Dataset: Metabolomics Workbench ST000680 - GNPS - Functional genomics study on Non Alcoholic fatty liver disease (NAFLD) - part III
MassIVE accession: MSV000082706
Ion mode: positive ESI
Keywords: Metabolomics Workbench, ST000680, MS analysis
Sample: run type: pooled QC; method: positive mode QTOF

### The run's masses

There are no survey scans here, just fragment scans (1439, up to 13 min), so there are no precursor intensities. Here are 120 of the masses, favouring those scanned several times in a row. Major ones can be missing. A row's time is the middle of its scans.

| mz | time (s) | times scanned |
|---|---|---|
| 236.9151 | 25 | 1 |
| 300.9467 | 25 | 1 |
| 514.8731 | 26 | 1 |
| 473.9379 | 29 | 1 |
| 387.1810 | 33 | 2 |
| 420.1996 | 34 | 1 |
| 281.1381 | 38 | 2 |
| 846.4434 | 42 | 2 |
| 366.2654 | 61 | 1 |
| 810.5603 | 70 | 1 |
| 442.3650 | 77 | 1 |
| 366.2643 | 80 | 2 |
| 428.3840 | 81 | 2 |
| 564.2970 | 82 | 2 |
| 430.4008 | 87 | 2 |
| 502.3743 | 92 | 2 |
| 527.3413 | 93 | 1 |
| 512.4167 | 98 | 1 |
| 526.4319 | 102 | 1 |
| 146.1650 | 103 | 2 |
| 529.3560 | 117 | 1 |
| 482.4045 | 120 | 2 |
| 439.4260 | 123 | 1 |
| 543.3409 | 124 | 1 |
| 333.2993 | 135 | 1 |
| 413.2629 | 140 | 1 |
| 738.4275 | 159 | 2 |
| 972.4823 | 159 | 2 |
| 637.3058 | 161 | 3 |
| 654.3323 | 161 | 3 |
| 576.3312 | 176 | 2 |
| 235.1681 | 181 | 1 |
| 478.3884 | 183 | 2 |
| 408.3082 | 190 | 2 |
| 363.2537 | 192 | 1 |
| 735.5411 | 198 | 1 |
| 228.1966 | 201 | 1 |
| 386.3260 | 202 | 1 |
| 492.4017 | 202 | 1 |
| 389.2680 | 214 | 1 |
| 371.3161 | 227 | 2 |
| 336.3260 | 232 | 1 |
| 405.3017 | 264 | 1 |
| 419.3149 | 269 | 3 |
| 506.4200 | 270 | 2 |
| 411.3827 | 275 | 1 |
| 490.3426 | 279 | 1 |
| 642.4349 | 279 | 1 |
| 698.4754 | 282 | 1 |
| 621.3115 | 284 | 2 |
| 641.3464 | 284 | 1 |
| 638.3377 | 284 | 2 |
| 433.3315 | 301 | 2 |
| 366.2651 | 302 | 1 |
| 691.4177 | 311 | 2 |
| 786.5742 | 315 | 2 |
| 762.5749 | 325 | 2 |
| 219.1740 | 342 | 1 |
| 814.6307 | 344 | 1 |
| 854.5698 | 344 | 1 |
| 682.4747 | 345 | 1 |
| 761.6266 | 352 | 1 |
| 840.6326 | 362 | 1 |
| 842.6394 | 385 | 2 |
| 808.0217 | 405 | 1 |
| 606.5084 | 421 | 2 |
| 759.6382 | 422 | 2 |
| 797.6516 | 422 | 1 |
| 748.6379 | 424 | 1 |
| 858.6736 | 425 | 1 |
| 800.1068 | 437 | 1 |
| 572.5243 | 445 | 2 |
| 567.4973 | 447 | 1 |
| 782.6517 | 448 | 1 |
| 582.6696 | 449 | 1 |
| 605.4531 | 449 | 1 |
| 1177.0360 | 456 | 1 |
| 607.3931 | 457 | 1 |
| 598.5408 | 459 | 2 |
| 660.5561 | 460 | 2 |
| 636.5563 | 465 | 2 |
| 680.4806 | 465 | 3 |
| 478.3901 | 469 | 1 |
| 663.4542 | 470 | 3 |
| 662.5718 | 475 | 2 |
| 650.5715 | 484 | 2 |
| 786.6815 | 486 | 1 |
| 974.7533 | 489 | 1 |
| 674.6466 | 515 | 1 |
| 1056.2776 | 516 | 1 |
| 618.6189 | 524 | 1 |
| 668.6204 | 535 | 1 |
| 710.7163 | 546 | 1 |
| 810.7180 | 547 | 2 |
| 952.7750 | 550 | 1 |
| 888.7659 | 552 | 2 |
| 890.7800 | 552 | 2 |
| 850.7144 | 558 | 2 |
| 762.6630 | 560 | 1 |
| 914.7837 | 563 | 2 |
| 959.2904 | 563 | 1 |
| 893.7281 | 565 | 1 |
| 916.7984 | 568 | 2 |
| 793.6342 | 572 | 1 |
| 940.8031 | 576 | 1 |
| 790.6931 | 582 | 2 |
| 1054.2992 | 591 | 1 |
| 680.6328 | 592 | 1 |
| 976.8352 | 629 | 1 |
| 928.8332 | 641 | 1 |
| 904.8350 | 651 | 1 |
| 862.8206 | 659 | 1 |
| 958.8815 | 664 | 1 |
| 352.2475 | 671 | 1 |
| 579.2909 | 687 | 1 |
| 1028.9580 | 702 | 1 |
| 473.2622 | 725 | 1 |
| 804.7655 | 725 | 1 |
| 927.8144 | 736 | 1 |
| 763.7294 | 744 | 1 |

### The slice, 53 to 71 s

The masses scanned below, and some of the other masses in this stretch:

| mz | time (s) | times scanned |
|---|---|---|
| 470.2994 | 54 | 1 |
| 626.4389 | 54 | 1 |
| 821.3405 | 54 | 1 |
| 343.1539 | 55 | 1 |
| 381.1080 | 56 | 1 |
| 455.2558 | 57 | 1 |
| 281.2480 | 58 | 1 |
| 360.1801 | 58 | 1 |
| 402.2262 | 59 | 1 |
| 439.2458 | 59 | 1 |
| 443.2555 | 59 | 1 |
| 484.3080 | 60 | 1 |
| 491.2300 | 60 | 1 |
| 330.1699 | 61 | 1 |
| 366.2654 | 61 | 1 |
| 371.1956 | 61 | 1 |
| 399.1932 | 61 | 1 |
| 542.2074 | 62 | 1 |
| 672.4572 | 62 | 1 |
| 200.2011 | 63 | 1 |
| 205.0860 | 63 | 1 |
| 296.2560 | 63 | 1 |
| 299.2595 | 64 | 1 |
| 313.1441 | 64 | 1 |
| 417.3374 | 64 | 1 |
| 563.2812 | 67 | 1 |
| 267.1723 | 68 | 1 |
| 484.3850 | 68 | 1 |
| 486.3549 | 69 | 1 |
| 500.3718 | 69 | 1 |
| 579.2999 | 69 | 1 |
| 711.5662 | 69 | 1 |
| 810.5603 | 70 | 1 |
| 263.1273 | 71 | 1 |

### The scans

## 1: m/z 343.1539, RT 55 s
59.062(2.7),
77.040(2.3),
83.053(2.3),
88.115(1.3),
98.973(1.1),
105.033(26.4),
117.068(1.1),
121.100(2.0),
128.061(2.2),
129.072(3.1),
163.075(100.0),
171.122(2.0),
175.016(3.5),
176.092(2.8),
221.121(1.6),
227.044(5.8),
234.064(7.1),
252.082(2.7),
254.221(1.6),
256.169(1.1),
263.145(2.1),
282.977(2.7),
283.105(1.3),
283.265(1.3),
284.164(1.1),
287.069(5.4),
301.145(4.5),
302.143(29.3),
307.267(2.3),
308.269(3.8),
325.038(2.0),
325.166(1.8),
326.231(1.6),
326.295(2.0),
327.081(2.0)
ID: Likely Di(propylene glycol) dibenzoate, CC(COCC(C)OC(=O)c1ccccc1)OC(=O)c1ccccc1 or a close isomer (C20H22O5, [M+H]+). This scan alone may not settle the call.
Peak assignments:
  301.145 = C18H21O4+ (loss of C2H2O)
  163.075 = C10H11O2+ (loss of C10H12O3)
  105.033 = C7H5O+
Chance of each structure for C20H22O5 [M+H]+:
  Di(propylene glycol) dibenzoate, CC(COCC(C)OC(=O)c1ccccc1)OC(=O)c1ccccc1 30%
  3-(3-benzoyloxypropoxy)propyl benzoate, O=C(OCCCOCCCOC(=O)c1ccccc1)c1ccccc1 3%
  2-(2-benzoyloxypropoxy)propyl benzoate, CC(COC(=O)c1ccccc1)OCC(C)OC(=O)c1ccccc1 3%
  not listed 64%

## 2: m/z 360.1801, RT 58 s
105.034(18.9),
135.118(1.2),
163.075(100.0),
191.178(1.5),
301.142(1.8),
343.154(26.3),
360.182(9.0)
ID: Elutes with scan 1, and together they fit one molecule, C20H22O5, as [M+H]+ there and [M+NH4]+ here. Tentatively Di(propylene glycol) dibenzoate, CC(COCC(C)OC(=O)c1ccccc1)OC(=O)c1ccccc1 or a related isomer (C20H22O5, [M+NH4]+).
Peak assignments:
  360.182 = C20H26NO5+ precursor
  343.154 = C20H23O5+ (loss of NH3)
  163.075 = C10H11O2+ (loss of C10H15NO3)
  105.034 = C7H5O+
Chance of each structure for C20H22O5 [M+NH4]+:
  Di(propylene glycol) dibenzoate, CC(COCC(C)OC(=O)c1ccccc1)OC(=O)c1ccccc1 40%
  3-(3-benzoyloxypropoxy)propyl benzoate, O=C(OCCCOCCCOC(=O)c1ccccc1)c1ccccc1 8%
  2-(2-benzoyloxypropoxy)propyl benzoate, CC(COC(=O)c1ccccc1)OCC(C)OC(=O)c1ccccc1 4%
  2-(1-benzoyloxypropan-2-yloxy)propyl benzoate, CC(COC(=O)c1ccccc1)OC(C)COC(=O)c1ccccc1 3%
  not listed 45%

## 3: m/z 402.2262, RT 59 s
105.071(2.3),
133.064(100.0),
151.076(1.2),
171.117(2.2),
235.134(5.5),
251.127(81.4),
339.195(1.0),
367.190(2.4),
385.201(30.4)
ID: Ion formula probably C23H32NO5+.
Peak assignments:
  385.201 = C23H29O5+ (loss of NH3)
  251.127 = C14H19O4+ (loss of C9H13NO)
  235.134 = C14H19O3+ (loss of C9H13NO2)
  133.064 = C9H9O+

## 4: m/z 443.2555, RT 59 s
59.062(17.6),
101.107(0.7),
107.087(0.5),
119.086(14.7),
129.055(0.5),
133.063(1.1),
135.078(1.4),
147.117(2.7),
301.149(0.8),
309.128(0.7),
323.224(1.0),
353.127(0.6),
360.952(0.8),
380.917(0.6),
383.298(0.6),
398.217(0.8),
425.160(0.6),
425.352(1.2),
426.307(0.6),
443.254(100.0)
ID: Fragments with one fitting formula: 147.117 C11H15+, 119.086 C9H11+. Formula: undetermined. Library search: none.

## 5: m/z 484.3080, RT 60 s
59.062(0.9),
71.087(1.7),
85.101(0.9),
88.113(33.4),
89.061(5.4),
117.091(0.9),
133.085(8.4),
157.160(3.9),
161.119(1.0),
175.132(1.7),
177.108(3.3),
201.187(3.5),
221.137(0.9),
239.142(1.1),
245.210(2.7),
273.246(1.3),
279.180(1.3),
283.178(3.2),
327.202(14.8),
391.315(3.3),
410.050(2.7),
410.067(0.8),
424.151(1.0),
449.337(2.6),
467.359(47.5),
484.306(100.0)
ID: Fragments with one fitting formula: 157.160 C10H21O+, 88.113 C5H14N+. Formula: undetermined. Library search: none.

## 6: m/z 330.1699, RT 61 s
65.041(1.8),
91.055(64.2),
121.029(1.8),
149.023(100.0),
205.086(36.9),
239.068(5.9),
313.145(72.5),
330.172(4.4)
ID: [M+NH4]+ of C19H20O4: Benzyl butyl phthalate, CCCCOC(=O)c1ccccc1C(=O)OCc1ccccc1, or an isomer much like it.
Peak assignments:
  330.172 = C19H24NO4+ precursor
  313.145 = C19H21O4+ (loss of NH3)
  205.086 = C12H13O3+ (loss of C7H11NO)
  149.023 = C8H5O3+ (loss of C11H19NO)
  91.055 = C7H7+

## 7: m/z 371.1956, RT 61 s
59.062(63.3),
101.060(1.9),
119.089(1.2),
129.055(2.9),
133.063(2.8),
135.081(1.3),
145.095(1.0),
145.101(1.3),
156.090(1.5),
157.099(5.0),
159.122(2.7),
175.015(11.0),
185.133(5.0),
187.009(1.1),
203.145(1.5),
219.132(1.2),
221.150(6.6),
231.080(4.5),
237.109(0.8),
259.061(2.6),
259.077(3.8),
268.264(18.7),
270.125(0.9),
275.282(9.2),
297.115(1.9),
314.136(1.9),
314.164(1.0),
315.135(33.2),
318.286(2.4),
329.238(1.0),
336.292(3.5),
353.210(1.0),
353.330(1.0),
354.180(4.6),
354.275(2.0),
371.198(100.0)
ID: Ion formula probably C21H27N2O4+. This ion alone may not settle the call.

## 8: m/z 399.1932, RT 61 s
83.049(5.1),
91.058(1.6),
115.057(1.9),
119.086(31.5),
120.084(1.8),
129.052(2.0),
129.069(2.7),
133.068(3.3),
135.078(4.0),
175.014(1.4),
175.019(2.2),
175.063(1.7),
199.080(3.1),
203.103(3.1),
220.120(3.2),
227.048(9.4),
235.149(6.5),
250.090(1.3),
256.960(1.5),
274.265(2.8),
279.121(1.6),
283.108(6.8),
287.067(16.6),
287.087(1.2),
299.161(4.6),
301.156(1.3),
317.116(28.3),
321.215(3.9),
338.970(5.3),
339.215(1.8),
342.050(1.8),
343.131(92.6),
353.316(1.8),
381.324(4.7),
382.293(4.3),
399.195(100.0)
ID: Neutral losses: C4H8 to 343.131. Fragments with one fitting formula: 119.086 C9H11+. Formula: undetermined. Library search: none.

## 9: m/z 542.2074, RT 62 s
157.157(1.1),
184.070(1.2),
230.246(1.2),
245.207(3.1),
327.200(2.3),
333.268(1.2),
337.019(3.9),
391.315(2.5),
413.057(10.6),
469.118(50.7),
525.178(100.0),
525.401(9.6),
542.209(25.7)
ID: Neutral losses: NH3 to 525.178. Formula: undetermined. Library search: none.

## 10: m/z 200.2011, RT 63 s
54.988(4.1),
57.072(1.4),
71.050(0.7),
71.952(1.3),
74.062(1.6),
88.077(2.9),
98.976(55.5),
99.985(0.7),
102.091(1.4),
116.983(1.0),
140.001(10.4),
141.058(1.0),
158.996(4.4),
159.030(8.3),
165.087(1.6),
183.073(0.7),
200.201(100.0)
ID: Ion formula probably C12H26NO+. The call may need more than this one scan.

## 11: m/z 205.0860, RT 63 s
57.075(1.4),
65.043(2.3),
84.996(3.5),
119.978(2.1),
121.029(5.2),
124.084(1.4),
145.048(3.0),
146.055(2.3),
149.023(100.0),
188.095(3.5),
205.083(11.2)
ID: [M+H-H2O]+ of C12H14O4; best candidate, uncertain: Monobutyl phthalate, CCCCOC(=O)c1ccccc1C(=O)O. This scan alone may not settle the call.
Peak assignments:
  149.023 = C8H5O3+ (loss of C4H8)
  121.029 = C7H5O2+ (loss of C5H8O)
Chance of each structure for C12H14O4 [M+H-H2O]+:
  Monobutyl phthalate, CCCCOC(=O)c1ccccc1C(=O)O 51%
  not listed 49%

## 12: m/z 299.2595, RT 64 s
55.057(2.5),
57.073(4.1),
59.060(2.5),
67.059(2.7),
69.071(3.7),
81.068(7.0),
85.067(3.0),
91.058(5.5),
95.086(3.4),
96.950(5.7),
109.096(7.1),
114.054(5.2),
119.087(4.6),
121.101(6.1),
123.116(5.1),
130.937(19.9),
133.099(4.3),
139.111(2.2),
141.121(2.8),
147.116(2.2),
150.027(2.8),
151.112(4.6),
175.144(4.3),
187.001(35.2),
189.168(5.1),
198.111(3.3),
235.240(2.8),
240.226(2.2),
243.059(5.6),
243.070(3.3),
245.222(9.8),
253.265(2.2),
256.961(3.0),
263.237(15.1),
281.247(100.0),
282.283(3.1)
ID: C18H35O3+; most likely C18H34O3 as [M+H]+. No structure assigned. This scan alone may not settle the call.
Peak assignments:
  281.247 = C18H33O2+ (loss of H2O)
  263.237 = C18H31O+ (loss of 2 H2O)
  151.112 = C10H15O+
  123.116 = C9H15+ (loss of C9H20O3)
  121.101 = C9H13+
Chance of each structure for C18H34O3 [M+H]+:
  FA 18:1+1O, CCCCCCCCC1OC1CCCCCCCC(=O)O 31%
  12-Oxooctadecanoic acid, CCCCCCC(=O)CCCCCCCCCCC(=O)O 4%
  not listed 65%

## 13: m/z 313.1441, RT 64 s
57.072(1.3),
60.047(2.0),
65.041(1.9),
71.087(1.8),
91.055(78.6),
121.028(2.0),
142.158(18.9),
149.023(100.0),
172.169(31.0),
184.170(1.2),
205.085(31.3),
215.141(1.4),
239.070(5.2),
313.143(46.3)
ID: Likely Benzyl butyl phthalate, CCCCOC(=O)c1ccccc1C(=O)OCc1ccccc1 or a close isomer (C19H20O4, [M+H]+).
Peak assignments:
  313.143 = C19H21O4+ precursor
  239.070 = C15H11O3+ (loss of C4H10O)
  205.085 = C12H13O3+ (loss of C7H8O)
  149.023 = C8H5O3+ (loss of C11H16O)
  91.055 = C7H7+
Chance of each structure for C19H20O4 [M+H]+:
  Benzyl butyl phthalate, CCCCOC(=O)c1ccccc1C(=O)OCc1ccccc1 47%
  not listed 53%

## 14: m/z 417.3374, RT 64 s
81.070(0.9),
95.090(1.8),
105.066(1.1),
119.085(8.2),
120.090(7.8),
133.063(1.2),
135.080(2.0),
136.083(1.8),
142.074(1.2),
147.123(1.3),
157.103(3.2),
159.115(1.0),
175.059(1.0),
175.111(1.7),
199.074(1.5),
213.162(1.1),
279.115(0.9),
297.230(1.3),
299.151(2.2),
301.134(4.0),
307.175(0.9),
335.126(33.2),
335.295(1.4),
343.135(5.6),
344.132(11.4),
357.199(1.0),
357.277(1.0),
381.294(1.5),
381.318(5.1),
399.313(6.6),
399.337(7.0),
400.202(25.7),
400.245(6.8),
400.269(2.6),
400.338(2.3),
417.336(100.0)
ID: Ion formula probably C27H45O3+.

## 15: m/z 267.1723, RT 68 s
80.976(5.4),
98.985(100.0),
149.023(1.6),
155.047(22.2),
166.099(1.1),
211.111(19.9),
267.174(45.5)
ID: Best structure, with high confidence: Tributyl phosphate, CCCCOP(=O)(OCCCC)OCCCC (C12H27O4P, [M+H]+).
Peak assignments:
  267.174 = C12H28O4P+ precursor
  155.047 = C4H12O4P+ (loss of C8H16)
  98.985 = H4O4P+ (loss of C12H24)
Chance of each structure for C12H27O4P [M+H]+:
  Tributyl phosphate, CCCCOP(=O)(OCCCC)OCCCC 92%
  not listed 8%

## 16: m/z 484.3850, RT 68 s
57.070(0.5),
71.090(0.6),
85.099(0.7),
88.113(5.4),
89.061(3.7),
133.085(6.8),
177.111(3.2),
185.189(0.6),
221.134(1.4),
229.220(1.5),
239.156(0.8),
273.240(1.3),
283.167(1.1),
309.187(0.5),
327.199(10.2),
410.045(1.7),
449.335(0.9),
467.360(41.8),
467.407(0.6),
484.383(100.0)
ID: Tentatively CCCCCCCCCCOCCOCCOCCOCCOCCOCCOCCO or a related isomer (C24H50O8, [M+NH4]+).
Peak assignments:
  484.383 = C24H54NO8+ precursor
  467.360 = C24H51O8+ (loss of NH3)
  327.199 = C14H31O8+ (loss of C10H23N)
  177.111 = C8H17O4+
  133.085 = C6H13O3+
  89.061 = C4H9O2+

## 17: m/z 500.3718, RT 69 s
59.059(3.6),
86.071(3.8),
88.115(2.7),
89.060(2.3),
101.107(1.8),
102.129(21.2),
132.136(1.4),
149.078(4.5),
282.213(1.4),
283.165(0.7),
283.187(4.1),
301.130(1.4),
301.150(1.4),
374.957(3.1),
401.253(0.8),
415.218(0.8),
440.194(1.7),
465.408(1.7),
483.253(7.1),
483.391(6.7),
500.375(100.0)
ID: Fragments with one fitting formula: 102.129 C6H16N+, 101.107 C5H13N2+, 89.060 C4H9O2+, 59.059 C2H7N2+. Formula: undetermined. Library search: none.

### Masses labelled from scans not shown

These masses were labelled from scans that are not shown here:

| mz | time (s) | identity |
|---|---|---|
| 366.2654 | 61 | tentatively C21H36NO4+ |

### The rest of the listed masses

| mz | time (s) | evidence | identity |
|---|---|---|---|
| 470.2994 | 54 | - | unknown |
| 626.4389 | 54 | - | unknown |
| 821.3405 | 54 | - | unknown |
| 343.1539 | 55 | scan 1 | likely Di(propylene glycol) dibenzoate or an isomer, C20H22O5 [M+H]+, usually a lab contaminant |
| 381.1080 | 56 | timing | probably [M+K]+ of the molecule that gives 343.1539 (likely Di(propylene glycol) dibenzoate or an isomer), usually a lab contaminant |
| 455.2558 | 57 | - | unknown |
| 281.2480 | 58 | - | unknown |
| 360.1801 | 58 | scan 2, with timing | probably [M+NH4]+ of the molecule that gives 343.1539 (likely Di(propylene glycol) dibenzoate or an isomer), usually a lab contaminant |
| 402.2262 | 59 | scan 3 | tentatively C23H32NO5+ |
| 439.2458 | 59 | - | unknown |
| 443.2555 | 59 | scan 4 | unknown |
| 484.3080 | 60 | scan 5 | unknown |
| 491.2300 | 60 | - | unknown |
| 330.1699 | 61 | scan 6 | Benzyl butyl phthalate or an isomer, C19H20O4 [M+NH4]+, usually a lab contaminant |
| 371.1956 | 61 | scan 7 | tentatively C21H27N2O4+ |
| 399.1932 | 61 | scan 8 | unknown |
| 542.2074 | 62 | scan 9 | unknown |
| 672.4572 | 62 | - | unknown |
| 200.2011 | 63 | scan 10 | tentatively C12H26NO+ |
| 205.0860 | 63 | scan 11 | tentatively Monobutyl phthalate, C12H14O4 [M+H-H2O]+, usually a lab contaminant |
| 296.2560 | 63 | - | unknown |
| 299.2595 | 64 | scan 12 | probably C18H34O3 [M+H]+ |
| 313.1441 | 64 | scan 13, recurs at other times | likely Benzyl butyl phthalate or an isomer, C19H20O4 [M+H]+, usually a lab contaminant (perhaps background, or a peak's tail) |
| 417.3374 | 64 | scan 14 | tentatively C27H45O3+ |
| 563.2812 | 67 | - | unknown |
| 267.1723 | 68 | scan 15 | Tributyl phosphate, C12H27O4P [M+H]+, usually a lab contaminant |
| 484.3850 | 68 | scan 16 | tentatively CCCCCCCCCCOCCOCCOCCOCCOCCOCCOCCO or an isomer, C24H50O8 [M+NH4]+, usually a lab contaminant |
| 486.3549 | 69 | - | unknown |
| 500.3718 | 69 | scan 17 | unknown |
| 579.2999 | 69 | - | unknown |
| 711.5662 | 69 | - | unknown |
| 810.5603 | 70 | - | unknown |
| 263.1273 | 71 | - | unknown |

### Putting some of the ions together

- At 55 s, 3 masses probably come from one molecule, likely Di(propylene glycol) dibenzoate or an isomer (C20H22O5), usually a lab contaminant: 343.1539 [M+H]+, 360.1801 [M+NH4]+ and 381.1080 [M+K]+.